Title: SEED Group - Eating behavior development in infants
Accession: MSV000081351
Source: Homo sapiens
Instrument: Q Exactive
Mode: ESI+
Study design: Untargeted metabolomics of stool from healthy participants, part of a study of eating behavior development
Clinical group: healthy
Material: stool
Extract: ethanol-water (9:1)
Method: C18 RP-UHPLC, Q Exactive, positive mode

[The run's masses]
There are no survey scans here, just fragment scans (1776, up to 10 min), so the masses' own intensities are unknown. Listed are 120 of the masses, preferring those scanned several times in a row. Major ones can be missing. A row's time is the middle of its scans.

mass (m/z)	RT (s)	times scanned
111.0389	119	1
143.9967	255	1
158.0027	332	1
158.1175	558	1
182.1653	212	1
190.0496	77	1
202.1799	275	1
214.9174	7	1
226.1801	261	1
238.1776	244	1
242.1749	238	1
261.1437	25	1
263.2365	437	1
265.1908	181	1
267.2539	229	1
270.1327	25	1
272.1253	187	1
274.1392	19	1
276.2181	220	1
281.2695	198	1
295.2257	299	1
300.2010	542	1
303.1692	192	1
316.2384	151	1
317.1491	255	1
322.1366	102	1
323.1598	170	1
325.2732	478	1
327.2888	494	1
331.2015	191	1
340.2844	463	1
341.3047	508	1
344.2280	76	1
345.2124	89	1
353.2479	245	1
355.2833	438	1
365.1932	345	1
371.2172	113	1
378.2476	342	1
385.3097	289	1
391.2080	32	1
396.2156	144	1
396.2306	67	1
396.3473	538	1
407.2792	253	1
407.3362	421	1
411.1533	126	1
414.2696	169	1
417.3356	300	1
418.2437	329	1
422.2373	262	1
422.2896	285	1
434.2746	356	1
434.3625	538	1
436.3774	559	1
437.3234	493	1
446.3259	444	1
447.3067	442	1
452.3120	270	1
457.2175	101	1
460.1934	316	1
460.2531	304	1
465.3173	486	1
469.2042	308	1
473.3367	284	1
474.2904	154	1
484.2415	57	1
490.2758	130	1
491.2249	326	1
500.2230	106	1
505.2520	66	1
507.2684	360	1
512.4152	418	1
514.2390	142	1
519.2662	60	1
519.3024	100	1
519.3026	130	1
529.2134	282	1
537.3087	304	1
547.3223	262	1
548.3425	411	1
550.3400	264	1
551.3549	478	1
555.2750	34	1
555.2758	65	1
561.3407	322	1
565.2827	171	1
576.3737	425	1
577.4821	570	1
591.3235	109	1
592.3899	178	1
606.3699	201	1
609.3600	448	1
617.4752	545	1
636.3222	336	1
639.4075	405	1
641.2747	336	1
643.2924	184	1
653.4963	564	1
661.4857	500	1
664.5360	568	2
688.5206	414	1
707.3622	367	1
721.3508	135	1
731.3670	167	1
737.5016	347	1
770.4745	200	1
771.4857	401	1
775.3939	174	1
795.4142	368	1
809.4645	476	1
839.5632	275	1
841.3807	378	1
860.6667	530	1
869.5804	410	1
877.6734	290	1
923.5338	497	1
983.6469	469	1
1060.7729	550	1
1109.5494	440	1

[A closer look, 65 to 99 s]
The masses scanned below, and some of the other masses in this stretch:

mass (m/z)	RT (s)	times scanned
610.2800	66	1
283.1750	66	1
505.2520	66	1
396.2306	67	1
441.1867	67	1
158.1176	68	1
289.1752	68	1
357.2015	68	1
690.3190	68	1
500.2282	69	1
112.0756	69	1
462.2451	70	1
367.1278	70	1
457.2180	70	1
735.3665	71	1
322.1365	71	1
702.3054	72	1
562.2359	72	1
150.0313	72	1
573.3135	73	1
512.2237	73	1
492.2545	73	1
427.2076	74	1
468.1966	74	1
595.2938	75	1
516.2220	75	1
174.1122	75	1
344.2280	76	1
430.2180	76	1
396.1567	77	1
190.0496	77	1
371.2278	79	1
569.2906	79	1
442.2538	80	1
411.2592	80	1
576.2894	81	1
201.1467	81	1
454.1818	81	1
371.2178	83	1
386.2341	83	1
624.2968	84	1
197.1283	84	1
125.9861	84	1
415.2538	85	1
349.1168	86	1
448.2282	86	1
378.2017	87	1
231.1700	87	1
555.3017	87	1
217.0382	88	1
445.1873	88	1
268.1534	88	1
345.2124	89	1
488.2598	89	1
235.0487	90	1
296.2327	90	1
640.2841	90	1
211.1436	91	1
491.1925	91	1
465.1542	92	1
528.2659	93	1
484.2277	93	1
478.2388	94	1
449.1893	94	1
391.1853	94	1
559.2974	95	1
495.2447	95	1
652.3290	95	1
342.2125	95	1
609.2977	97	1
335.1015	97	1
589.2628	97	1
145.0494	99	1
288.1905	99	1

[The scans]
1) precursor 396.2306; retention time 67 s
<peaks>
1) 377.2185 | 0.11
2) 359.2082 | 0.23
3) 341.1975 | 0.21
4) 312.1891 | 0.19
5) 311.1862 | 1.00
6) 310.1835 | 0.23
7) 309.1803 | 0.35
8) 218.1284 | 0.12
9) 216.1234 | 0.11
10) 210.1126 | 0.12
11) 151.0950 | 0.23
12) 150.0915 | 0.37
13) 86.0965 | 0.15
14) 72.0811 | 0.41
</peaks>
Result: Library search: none. No formula scored well. Fragments with one fitting formula: 150.0915 C9H12NO+, 86.0965 C5H12N+, 72.0811 C4H10N+. Commonly read as 86.0965 (leucine or isoleucine immonium), though other structures fit.

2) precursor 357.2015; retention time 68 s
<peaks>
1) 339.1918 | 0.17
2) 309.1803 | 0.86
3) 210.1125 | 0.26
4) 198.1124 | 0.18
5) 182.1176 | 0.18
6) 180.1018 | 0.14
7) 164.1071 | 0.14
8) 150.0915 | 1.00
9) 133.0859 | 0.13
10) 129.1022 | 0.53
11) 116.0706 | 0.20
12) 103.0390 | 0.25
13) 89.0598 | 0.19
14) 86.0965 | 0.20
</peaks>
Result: Tentative composition C17H29N2O6+. This scan alone may not settle the call.

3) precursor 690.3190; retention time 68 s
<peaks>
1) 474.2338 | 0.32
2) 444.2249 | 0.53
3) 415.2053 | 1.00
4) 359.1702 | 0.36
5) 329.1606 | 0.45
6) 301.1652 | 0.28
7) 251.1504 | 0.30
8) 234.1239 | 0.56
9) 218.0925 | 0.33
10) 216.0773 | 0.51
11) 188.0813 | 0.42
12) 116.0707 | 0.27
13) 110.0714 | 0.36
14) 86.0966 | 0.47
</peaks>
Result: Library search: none. No formula scored well. Fragments with one fitting formula: 116.0707 C5H10NO2+, 86.0966 C5H12N+. Commonly read as 86.0966 (leucine or isoleucine immonium), though other structures fit.

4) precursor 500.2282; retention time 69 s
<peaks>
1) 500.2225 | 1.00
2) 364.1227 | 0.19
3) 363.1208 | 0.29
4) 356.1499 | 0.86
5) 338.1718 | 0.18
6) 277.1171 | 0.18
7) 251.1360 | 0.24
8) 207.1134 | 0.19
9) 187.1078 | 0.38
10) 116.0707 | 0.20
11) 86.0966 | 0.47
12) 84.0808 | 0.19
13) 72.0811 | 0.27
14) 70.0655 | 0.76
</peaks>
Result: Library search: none. No formula scored well. Fragments with one fitting formula: 116.0707 C5H10NO2+, 86.0966 C5H12N+, 84.0808 C5H10N+, 72.0811 C4H10N+, 70.0655 C4H8N+. Commonly read as 86.0966 (leucine or isoleucine immonium), 84.0808 (lysine or pipecolate immonium), 70.0655 (proline immonium), though other structures fit.

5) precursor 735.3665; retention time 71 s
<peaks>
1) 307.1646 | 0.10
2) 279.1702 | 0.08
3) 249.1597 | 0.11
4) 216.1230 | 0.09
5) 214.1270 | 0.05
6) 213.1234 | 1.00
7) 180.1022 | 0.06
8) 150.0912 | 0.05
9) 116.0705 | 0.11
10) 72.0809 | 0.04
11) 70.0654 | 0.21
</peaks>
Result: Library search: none. No formula scored well. Fragments with one fitting formula: 116.0705 C5H10NO2+, 70.0654 C4H8N+. Commonly read as 70.0654 (proline immonium), though other structures fit.

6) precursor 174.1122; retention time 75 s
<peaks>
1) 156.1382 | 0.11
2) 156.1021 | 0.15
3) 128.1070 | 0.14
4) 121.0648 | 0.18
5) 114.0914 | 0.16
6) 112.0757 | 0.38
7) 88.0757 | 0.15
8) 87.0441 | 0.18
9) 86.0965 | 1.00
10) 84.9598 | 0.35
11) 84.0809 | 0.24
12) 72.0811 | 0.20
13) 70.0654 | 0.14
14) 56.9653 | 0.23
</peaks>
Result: Likely formula C8H15NO3 ([M+H]+, ion C8H16NO3+).
Possible structures for C8H15NO3 [M+H]+ (probability): N-acetyl-l-leucine, CC(=O)NC(CC(C)C)C(=O)O (0.14); N-Acetyl-allo-isoleucine, CCC(C)C(NC(C)=O)C(=O)O (0.09); N-acetyl-d-norleucine, CCCCC(NC(C)=O)C(=O)O (0.08); none of these (0.69)

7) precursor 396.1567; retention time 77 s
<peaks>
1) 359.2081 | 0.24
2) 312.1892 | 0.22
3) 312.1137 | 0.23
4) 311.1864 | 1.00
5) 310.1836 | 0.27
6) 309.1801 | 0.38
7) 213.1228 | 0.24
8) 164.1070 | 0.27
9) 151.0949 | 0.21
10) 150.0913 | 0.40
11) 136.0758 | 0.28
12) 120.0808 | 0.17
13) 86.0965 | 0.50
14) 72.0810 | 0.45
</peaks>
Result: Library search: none. No formula scored well. Fragments with one fitting formula: 164.1070 C10H14NO+, 150.0913 C9H12NO+, 136.0758 C8H10NO+, 86.0965 C5H12N+, 72.0810 C4H10N+. Commonly read as 136.0758 (tyrosine immonium), 86.0965 (leucine or isoleucine immonium), though other structures fit.

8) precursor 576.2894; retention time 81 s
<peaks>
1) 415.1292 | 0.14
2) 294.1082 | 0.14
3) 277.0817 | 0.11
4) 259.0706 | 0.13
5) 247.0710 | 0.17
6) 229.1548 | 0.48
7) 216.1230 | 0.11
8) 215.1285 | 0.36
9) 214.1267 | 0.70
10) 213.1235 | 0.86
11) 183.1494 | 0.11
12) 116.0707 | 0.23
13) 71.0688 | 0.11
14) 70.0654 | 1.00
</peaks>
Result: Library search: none. No formula scored well. Fragments with one fitting formula: 116.0707 C5H10NO2+, 70.0654 C4H8N+. Commonly read as 70.0654 (proline immonium), though other structures fit.

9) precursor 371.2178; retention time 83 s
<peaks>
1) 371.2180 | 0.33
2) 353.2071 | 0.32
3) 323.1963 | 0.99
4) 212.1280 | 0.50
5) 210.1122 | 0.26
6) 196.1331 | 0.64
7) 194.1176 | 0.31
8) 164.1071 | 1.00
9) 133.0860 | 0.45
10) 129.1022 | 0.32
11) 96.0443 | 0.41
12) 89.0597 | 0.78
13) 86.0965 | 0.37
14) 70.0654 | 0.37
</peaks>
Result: Assigned ions: 323.1963 C17H27N2O4+, 164.1071 C10H14NO+, 89.0597 C4H9O2+. Tentative composition C18H31N2O6+.

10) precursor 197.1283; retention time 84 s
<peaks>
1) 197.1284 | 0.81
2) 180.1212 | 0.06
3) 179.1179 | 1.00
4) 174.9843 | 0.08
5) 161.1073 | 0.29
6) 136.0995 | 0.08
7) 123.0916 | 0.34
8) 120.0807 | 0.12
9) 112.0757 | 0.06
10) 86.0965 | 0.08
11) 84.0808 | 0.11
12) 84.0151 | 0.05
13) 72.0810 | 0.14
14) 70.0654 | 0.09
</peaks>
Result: Assigned product ions: 179.1179 C10H15N2O+, 123.0916 C7H11N2+. The ion is C10H17N2O2+.

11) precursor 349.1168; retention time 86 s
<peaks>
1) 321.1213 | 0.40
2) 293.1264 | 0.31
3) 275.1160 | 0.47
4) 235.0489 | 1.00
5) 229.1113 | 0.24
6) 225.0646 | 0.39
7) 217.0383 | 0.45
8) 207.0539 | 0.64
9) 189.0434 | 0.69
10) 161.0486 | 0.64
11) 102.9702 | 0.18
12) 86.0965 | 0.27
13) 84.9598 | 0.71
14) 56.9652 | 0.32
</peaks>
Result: Likely calcium adduct ion: CaC13H25O8+.

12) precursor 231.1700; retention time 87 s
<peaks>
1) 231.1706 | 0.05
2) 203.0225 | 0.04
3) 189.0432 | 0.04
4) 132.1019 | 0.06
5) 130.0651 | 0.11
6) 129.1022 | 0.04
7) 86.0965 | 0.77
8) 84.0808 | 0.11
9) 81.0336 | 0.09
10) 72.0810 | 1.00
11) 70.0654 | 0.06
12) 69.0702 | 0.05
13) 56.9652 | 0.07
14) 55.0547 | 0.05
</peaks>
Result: Assigned product ions: 86.0965 C5H12N+, 84.0808 C5H10N+, 72.0810 C4H10N+. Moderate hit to ValylIsoleucine, CCC(C)C(NC(=O)C(N)C(C)C)C(=O)O; C11H22N2O3 as [M+H]+. The formula is firmer than the structure.

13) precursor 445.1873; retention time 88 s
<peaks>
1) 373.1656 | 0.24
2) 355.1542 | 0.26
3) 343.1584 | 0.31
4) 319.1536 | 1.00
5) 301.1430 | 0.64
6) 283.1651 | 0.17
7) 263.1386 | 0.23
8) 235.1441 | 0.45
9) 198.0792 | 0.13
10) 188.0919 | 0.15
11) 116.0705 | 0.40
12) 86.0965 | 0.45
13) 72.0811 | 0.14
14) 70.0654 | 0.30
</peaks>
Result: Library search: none. Tentative formulas, best first: C23H30N2O5P+ 0.29. Fragments with one fitting formula: 116.0705 C5H10NO2+, 86.0965 C5H12N+, 72.0811 C4H10N+, 70.0654 C4H8N+. Commonly read as 86.0965 (leucine or isoleucine immonium), 70.0654 (proline immonium), though other structures fit.

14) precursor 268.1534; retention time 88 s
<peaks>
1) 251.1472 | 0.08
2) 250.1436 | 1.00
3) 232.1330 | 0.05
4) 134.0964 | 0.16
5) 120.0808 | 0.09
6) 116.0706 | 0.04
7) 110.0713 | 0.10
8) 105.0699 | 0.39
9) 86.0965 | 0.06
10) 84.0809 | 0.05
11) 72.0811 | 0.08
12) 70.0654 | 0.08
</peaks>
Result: Fragment formulas: 250.1436 C14H20NO3+, 134.0964 C9H12N+, 105.0699 C8H9+. The ion is C14H22NO4+.

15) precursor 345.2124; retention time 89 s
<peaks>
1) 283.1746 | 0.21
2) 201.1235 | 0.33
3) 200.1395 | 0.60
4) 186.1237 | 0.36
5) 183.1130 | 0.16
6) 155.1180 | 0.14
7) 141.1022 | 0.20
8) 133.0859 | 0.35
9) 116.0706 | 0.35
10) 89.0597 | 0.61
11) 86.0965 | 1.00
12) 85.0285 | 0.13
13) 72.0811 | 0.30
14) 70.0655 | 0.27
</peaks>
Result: Assigned product ions: 200.1395 C9H18N3O2+, 186.1237 C8H16N3O2+, 89.0597 C4H9O2+, 86.0965 C5H12N+. Likely formula C15H28N4O5 ([M+H]+, ion C15H29N4O5+).

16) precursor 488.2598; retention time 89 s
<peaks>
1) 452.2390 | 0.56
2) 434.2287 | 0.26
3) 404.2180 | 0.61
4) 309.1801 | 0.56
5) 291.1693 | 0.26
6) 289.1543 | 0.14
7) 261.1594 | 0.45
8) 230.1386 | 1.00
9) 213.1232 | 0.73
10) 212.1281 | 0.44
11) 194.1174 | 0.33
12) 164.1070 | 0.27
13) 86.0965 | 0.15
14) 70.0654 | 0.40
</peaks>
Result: Assigned ions: 452.2390 C22H34N3O7+, 404.2180 C21H30N3O5+, 309.1801 C16H25N2O4+, 261.1594 C15H21N2O2+, 230.1386 C11H20NO4+, 213.1232 C10H17N2O3+. Likely formula C22H37N3O9 ([M+H]+, ion C22H38N3O9+).
Possible structures for C22H37N3O9 [M+H]+ (probability): CC(C)CC(NCC(=O)C(O)C(O)C(O)CO)C(=O)N1CCCC1C(=O)N1CCCC1C(=O)O (in silico) (0.09); CCC(C)C(NCC(=O)C(O)C(O)C(O)CO)C(=O)N1CCCC1C(=O)N1CCCC1C(=O)O (in silico) (0.05); none of these (0.86)

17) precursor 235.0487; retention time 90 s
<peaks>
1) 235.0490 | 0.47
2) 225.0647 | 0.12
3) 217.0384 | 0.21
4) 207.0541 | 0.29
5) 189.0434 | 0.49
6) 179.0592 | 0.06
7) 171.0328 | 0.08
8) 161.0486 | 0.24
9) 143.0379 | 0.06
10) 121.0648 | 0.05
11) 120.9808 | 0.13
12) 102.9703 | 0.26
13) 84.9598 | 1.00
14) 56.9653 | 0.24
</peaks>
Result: Likely calcium adduct ion: CaC7H15O6+.

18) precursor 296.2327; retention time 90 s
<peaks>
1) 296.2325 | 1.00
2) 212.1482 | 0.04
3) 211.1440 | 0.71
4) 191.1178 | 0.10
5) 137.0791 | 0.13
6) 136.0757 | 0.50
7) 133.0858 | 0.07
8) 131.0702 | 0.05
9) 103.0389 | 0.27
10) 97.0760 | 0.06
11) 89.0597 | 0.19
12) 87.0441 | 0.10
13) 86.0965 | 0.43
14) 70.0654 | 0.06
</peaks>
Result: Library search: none. Tentative formulas, best first: C16H30N3O2+ 0.14. Fragments with one fitting formula: 136.0757 C8H10NO+, 89.0597 C4H9O2+, 87.0441 C4H7O2+, 86.0965 C5H12N+, 70.0654 C4H8N+. Commonly read as 136.0757 (tyrosine immonium), 89.0597 (polyethylene glycol unit), 86.0965 (leucine or isoleucine immonium), though other structures fit.

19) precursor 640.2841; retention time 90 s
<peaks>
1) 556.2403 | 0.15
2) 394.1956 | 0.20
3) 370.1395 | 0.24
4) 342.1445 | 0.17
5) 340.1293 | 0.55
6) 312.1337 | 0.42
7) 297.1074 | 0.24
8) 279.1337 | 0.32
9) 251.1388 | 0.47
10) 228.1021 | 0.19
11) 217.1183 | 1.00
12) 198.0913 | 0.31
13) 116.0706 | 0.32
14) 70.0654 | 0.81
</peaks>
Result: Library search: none. No formula scored well. Fragments with one fitting formula: 116.0706 C5H10NO2+, 70.0654 C4H8N+. Commonly read as 70.0654 (proline immonium), though other structures fit.

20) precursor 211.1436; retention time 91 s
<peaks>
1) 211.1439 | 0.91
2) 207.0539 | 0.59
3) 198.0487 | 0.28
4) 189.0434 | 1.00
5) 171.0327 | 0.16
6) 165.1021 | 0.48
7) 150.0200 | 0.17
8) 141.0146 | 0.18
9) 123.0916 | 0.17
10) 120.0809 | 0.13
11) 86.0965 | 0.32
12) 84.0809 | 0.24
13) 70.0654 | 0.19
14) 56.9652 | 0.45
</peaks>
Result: Assigned product ions: 165.1021 C9H13N2O+, 86.0965 C5H12N+. The ion is C11H19N2O2+. May be an in-source fragment.

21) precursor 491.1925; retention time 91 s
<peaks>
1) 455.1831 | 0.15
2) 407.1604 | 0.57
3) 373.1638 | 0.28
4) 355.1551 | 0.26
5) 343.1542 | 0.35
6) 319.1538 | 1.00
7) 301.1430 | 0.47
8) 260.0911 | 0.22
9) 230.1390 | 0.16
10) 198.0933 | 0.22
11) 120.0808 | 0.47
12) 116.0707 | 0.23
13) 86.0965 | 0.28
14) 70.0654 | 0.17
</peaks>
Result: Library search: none. Tentative formulas, best first: C26H27N4O6+ 0.14. Fragments with one fitting formula: 120.0808 C8H10N+, 116.0707 C5H10NO2+, 86.0965 C5H12N+, 70.0654 C4H8N+. Commonly read as 120.0808 (phenylalanine immonium), 86.0965 (leucine or isoleucine immonium), 70.0654 (proline immonium), though other structures fit.

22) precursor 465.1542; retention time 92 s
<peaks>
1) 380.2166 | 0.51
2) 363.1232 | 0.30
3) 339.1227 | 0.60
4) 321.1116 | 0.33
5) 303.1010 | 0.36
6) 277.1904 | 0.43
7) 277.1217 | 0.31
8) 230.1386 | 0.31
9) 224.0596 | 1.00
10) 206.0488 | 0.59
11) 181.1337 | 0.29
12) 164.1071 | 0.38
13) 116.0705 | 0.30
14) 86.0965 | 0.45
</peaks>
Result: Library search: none. No formula scored well. Precursor loses C6H10O5 to 303.1010. Fragments with one fitting formula: 164.1071 C10H14NO+, 116.0705 C5H10NO2+, 86.0965 C5H12N+. Commonly read as 86.0965 (leucine or isoleucine immonium), though other structures fit.

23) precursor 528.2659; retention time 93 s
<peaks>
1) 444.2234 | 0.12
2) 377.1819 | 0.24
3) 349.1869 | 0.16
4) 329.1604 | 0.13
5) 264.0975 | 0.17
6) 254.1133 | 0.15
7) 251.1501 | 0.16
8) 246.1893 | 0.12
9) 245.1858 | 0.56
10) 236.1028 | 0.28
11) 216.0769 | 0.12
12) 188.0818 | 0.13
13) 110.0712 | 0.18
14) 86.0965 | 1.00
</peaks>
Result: Fragments: 245.1858 C12H25N2O3+, 86.0965 C5H12N+. Likely formula C23H37N5O9 ([M+H]+, ion C23H38N5O9+).
Possible structures for C23H37N5O9 [M+H]+ (probability): CC(C)CC(NC(=O)C(Cc1cnc[nH]1)NCC(=O)C(O)C(O)C(O)CO)C(=O)N1CCCC1C(=O)O (in silico) (0.08); CCC(C)C(NC(=O)C(Cc1cnc[nH]1)NCC(=O)C(O)C(O)C(O)CO)C(=O)N1CCCC1C(=O)O (in silico) (0.03); none of these (0.89)

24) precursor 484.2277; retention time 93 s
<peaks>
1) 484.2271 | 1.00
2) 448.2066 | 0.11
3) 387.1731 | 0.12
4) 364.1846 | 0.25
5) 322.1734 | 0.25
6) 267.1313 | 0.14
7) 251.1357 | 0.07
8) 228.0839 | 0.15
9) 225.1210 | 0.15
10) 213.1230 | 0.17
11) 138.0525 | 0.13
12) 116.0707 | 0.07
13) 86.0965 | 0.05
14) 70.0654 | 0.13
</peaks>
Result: Assigned product ions: 364.1846 C16H27N3NaO5+, 322.1734 C14H25N3NaO4+, 267.1313 C11H20N2NaO4+, 228.0839 C8H15NNaO5+, 225.1210 C9H18N2NaO3+, 213.1230 C10H17N2O3+. Likely formula C20H35N3O9 ([M+Na]+, ion C20H35N3NaO9+).
Possible structures for C20H35N3O9 [M+Na]+ (probability): CC(C)CC(NC(=O)C(C)NCC(=O)C(O)C(O)C(O)CO)C(=O)N1CCCC1C(=O)O (in silico) (0.11); none of these (0.89)

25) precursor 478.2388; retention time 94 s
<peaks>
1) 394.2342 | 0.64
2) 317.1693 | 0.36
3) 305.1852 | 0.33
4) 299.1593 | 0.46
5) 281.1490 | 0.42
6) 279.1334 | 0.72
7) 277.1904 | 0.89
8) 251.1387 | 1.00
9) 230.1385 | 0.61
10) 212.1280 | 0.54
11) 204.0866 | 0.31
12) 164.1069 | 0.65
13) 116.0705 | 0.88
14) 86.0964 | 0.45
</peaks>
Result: Fragments: 277.1904 C16H25N2O2+, 251.1387 C13H19N2O3+, 164.1069 C10H14NO+, 116.0705 C5H10NO2+. Likely formula C20H35N3O10 ([M+H]+, ion C20H36N3O10+).
Possible structures for C20H35N3O10 [M+H]+ (probability): CC(C)CC(NC(=O)C(CO)NCC(=O)C(O)C(O)C(O)CO)C(=O)N1CCCC1C(=O)O (in silico) (0.07); CCC(C)C(NC(=O)C(CO)NCC(=O)C(O)C(O)C(O)CO)C(=O)N1CCCC1C(=O)O (in silico) (0.03); none of these (0.90)

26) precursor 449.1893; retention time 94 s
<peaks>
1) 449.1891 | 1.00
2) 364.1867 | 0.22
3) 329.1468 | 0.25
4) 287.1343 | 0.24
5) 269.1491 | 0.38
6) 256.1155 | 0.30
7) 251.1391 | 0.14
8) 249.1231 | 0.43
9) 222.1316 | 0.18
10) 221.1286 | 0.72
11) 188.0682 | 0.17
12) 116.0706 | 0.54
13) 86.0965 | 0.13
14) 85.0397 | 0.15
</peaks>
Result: Likely formula C20H30N2O8 ([M+Na]+, ion C20H30N2NaO8+). Likely class: Carboxylic acids and derivatives. Another ion of the same compound would help confirm this.

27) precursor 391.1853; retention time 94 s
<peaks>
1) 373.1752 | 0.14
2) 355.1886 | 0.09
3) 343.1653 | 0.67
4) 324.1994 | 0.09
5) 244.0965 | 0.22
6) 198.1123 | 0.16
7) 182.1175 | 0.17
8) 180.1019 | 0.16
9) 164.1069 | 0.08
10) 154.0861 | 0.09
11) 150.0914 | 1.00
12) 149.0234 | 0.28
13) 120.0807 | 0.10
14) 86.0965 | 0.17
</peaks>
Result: Fragment formulas: 343.1653 C19H23N2O4+, 150.0914 C9H12NO+. Tentative composition C20H27N2O6+.

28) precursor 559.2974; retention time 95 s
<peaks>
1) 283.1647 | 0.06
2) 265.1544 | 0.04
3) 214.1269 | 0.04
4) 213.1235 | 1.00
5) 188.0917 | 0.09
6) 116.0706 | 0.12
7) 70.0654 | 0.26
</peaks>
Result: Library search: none. Tentative formulas, best first: C25H43N4O10+ 0.13. Fragments with one fitting formula: 116.0706 C5H10NO2+, 70.0654 C4H8N+. Commonly read as 70.0654 (proline immonium), though other structures fit.

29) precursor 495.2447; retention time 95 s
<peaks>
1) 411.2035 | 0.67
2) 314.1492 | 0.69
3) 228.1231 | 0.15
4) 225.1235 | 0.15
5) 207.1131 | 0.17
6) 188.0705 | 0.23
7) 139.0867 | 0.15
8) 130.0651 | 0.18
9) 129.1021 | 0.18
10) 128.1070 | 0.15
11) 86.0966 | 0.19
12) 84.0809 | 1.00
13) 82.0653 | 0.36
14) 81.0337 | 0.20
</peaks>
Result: Peaks explained: 314.1492 C17H20N3O3+, 188.0705 C11H10NO2+, 86.0966 C5H12N+, 84.0809 C5H10N+, 82.0653 C5H8N+, 81.0337 C5H5O+. Likely formula C23H34N4O8 ([M+H]+, ion C23H35N4O8+).

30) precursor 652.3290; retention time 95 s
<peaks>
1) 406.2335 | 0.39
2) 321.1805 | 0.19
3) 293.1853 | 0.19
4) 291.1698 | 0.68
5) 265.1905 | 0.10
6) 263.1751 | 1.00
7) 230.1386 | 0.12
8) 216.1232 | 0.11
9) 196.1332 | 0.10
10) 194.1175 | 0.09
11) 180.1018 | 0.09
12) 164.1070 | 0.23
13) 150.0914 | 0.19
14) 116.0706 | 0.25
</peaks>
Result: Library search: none. No formula scored well. Fragments with one fitting formula: 164.1070 C10H14NO+, 150.0914 C9H12NO+, 116.0706 C5H10NO2+.

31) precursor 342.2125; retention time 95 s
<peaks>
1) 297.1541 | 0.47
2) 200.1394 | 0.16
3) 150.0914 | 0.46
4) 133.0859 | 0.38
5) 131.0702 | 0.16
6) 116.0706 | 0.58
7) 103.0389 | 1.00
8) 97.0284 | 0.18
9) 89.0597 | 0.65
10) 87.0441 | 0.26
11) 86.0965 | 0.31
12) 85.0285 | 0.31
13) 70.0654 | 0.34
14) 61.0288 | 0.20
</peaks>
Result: Tentative composition C14H32NO8+. This scan alone may not settle the call.

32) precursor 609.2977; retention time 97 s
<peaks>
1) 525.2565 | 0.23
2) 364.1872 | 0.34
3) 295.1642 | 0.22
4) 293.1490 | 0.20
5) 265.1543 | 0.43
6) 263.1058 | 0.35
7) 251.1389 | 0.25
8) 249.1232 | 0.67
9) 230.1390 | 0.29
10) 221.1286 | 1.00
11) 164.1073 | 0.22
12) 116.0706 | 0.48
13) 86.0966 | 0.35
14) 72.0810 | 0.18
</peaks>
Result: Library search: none. No formula scored well. Fragments with one fitting formula: 164.1073 C10H14NO+, 116.0706 C5H10NO2+, 86.0966 C5H12N+, 72.0810 C4H10N+. Commonly read as 86.0966 (leucine or isoleucine immonium), though other structures fit.

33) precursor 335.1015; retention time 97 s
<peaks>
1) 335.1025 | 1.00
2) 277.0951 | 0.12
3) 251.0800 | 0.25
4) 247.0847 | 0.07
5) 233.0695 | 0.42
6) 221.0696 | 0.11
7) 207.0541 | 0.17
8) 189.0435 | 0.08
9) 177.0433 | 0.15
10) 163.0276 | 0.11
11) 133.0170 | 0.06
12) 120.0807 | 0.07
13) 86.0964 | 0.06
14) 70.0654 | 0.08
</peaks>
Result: Likely metal adduct ion.

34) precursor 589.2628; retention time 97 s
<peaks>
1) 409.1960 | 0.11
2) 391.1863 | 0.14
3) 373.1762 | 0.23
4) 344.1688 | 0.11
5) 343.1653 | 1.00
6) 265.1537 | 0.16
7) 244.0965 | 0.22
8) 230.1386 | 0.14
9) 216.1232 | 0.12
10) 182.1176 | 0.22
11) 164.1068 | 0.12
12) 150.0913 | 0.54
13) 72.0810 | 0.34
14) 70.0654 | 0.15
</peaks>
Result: Assigned ions: 244.0965 C14H14NO3+, 150.0913 C9H12NO+, 72.0810 C4H10N+. Tentative composition C26H41N2O13+.

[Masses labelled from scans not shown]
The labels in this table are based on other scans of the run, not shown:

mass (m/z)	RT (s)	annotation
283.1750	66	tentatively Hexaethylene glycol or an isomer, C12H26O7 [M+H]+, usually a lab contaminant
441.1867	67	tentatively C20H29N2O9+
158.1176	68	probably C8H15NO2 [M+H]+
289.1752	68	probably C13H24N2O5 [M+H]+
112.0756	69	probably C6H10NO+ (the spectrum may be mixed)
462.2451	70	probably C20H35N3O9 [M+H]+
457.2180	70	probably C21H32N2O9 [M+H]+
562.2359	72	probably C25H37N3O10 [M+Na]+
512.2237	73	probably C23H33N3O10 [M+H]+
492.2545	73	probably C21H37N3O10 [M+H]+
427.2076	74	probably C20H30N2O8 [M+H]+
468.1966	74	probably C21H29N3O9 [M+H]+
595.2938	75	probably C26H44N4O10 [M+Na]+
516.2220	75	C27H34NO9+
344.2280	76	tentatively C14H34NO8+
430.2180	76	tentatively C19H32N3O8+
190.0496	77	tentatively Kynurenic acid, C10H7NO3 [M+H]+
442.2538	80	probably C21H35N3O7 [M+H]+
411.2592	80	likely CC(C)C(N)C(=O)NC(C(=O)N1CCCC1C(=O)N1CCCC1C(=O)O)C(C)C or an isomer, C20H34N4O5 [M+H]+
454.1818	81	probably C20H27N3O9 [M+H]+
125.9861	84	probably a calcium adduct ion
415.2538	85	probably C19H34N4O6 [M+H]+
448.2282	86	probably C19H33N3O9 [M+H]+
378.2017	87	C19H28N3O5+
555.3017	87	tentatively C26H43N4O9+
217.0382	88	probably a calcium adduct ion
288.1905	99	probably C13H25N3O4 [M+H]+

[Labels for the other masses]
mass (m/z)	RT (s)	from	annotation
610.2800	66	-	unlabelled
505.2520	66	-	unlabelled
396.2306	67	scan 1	unlabelled
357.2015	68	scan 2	tentatively C17H29N2O6+
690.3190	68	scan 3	unlabelled
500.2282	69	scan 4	unlabelled
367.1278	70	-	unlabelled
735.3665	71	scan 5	unlabelled
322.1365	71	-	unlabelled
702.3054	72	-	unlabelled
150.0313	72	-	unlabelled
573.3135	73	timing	probably [M+H]+ of the molecule that gives 595.2938 (C26H44N4O10)
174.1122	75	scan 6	probably C8H15NO3 [M+H]+
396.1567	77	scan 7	unlabelled
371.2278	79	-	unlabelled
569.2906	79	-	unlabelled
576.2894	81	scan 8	unlabelled
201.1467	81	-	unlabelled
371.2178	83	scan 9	tentatively C18H31N2O6+
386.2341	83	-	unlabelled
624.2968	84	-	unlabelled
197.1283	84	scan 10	C10H17N2O2+
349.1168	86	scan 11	probably a calcium adduct ion
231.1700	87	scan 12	tentatively ValylIsoleucine or an isomer, C11H22N2O3 [M+H]+
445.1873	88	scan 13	unlabelled
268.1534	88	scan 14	C14H22NO4+
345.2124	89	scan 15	probably C15H28N4O5 [M+H]+
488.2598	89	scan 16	probably C22H37N3O9 [M+H]+
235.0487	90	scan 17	probably a calcium adduct ion
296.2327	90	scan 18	unlabelled
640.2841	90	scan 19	unlabelled
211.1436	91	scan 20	probably C11H19N2O2+
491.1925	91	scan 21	unlabelled
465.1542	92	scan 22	unlabelled
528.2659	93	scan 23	probably C23H37N5O9 [M+H]+
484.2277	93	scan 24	probably C20H35N3O9 [M+Na]+
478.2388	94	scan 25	probably C20H35N3O10 [M+H]+
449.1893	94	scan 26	probably C20H30N2O8 [M+Na]+
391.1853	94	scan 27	tentatively C20H27N2O6+
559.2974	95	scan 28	unlabelled
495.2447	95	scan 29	probably C23H34N4O8 [M+H]+
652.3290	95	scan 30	unlabelled
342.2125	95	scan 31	tentatively C14H32NO8+
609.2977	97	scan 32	unlabelled
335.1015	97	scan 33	probably a metal adduct ion
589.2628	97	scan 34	tentatively C26H41N2O13+
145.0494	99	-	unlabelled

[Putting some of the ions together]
- At 75 s, 2 masses probably come from one molecule, C26H44N4O10: 595.2938 [M+Na]+ and 573.3135 [M+H]+.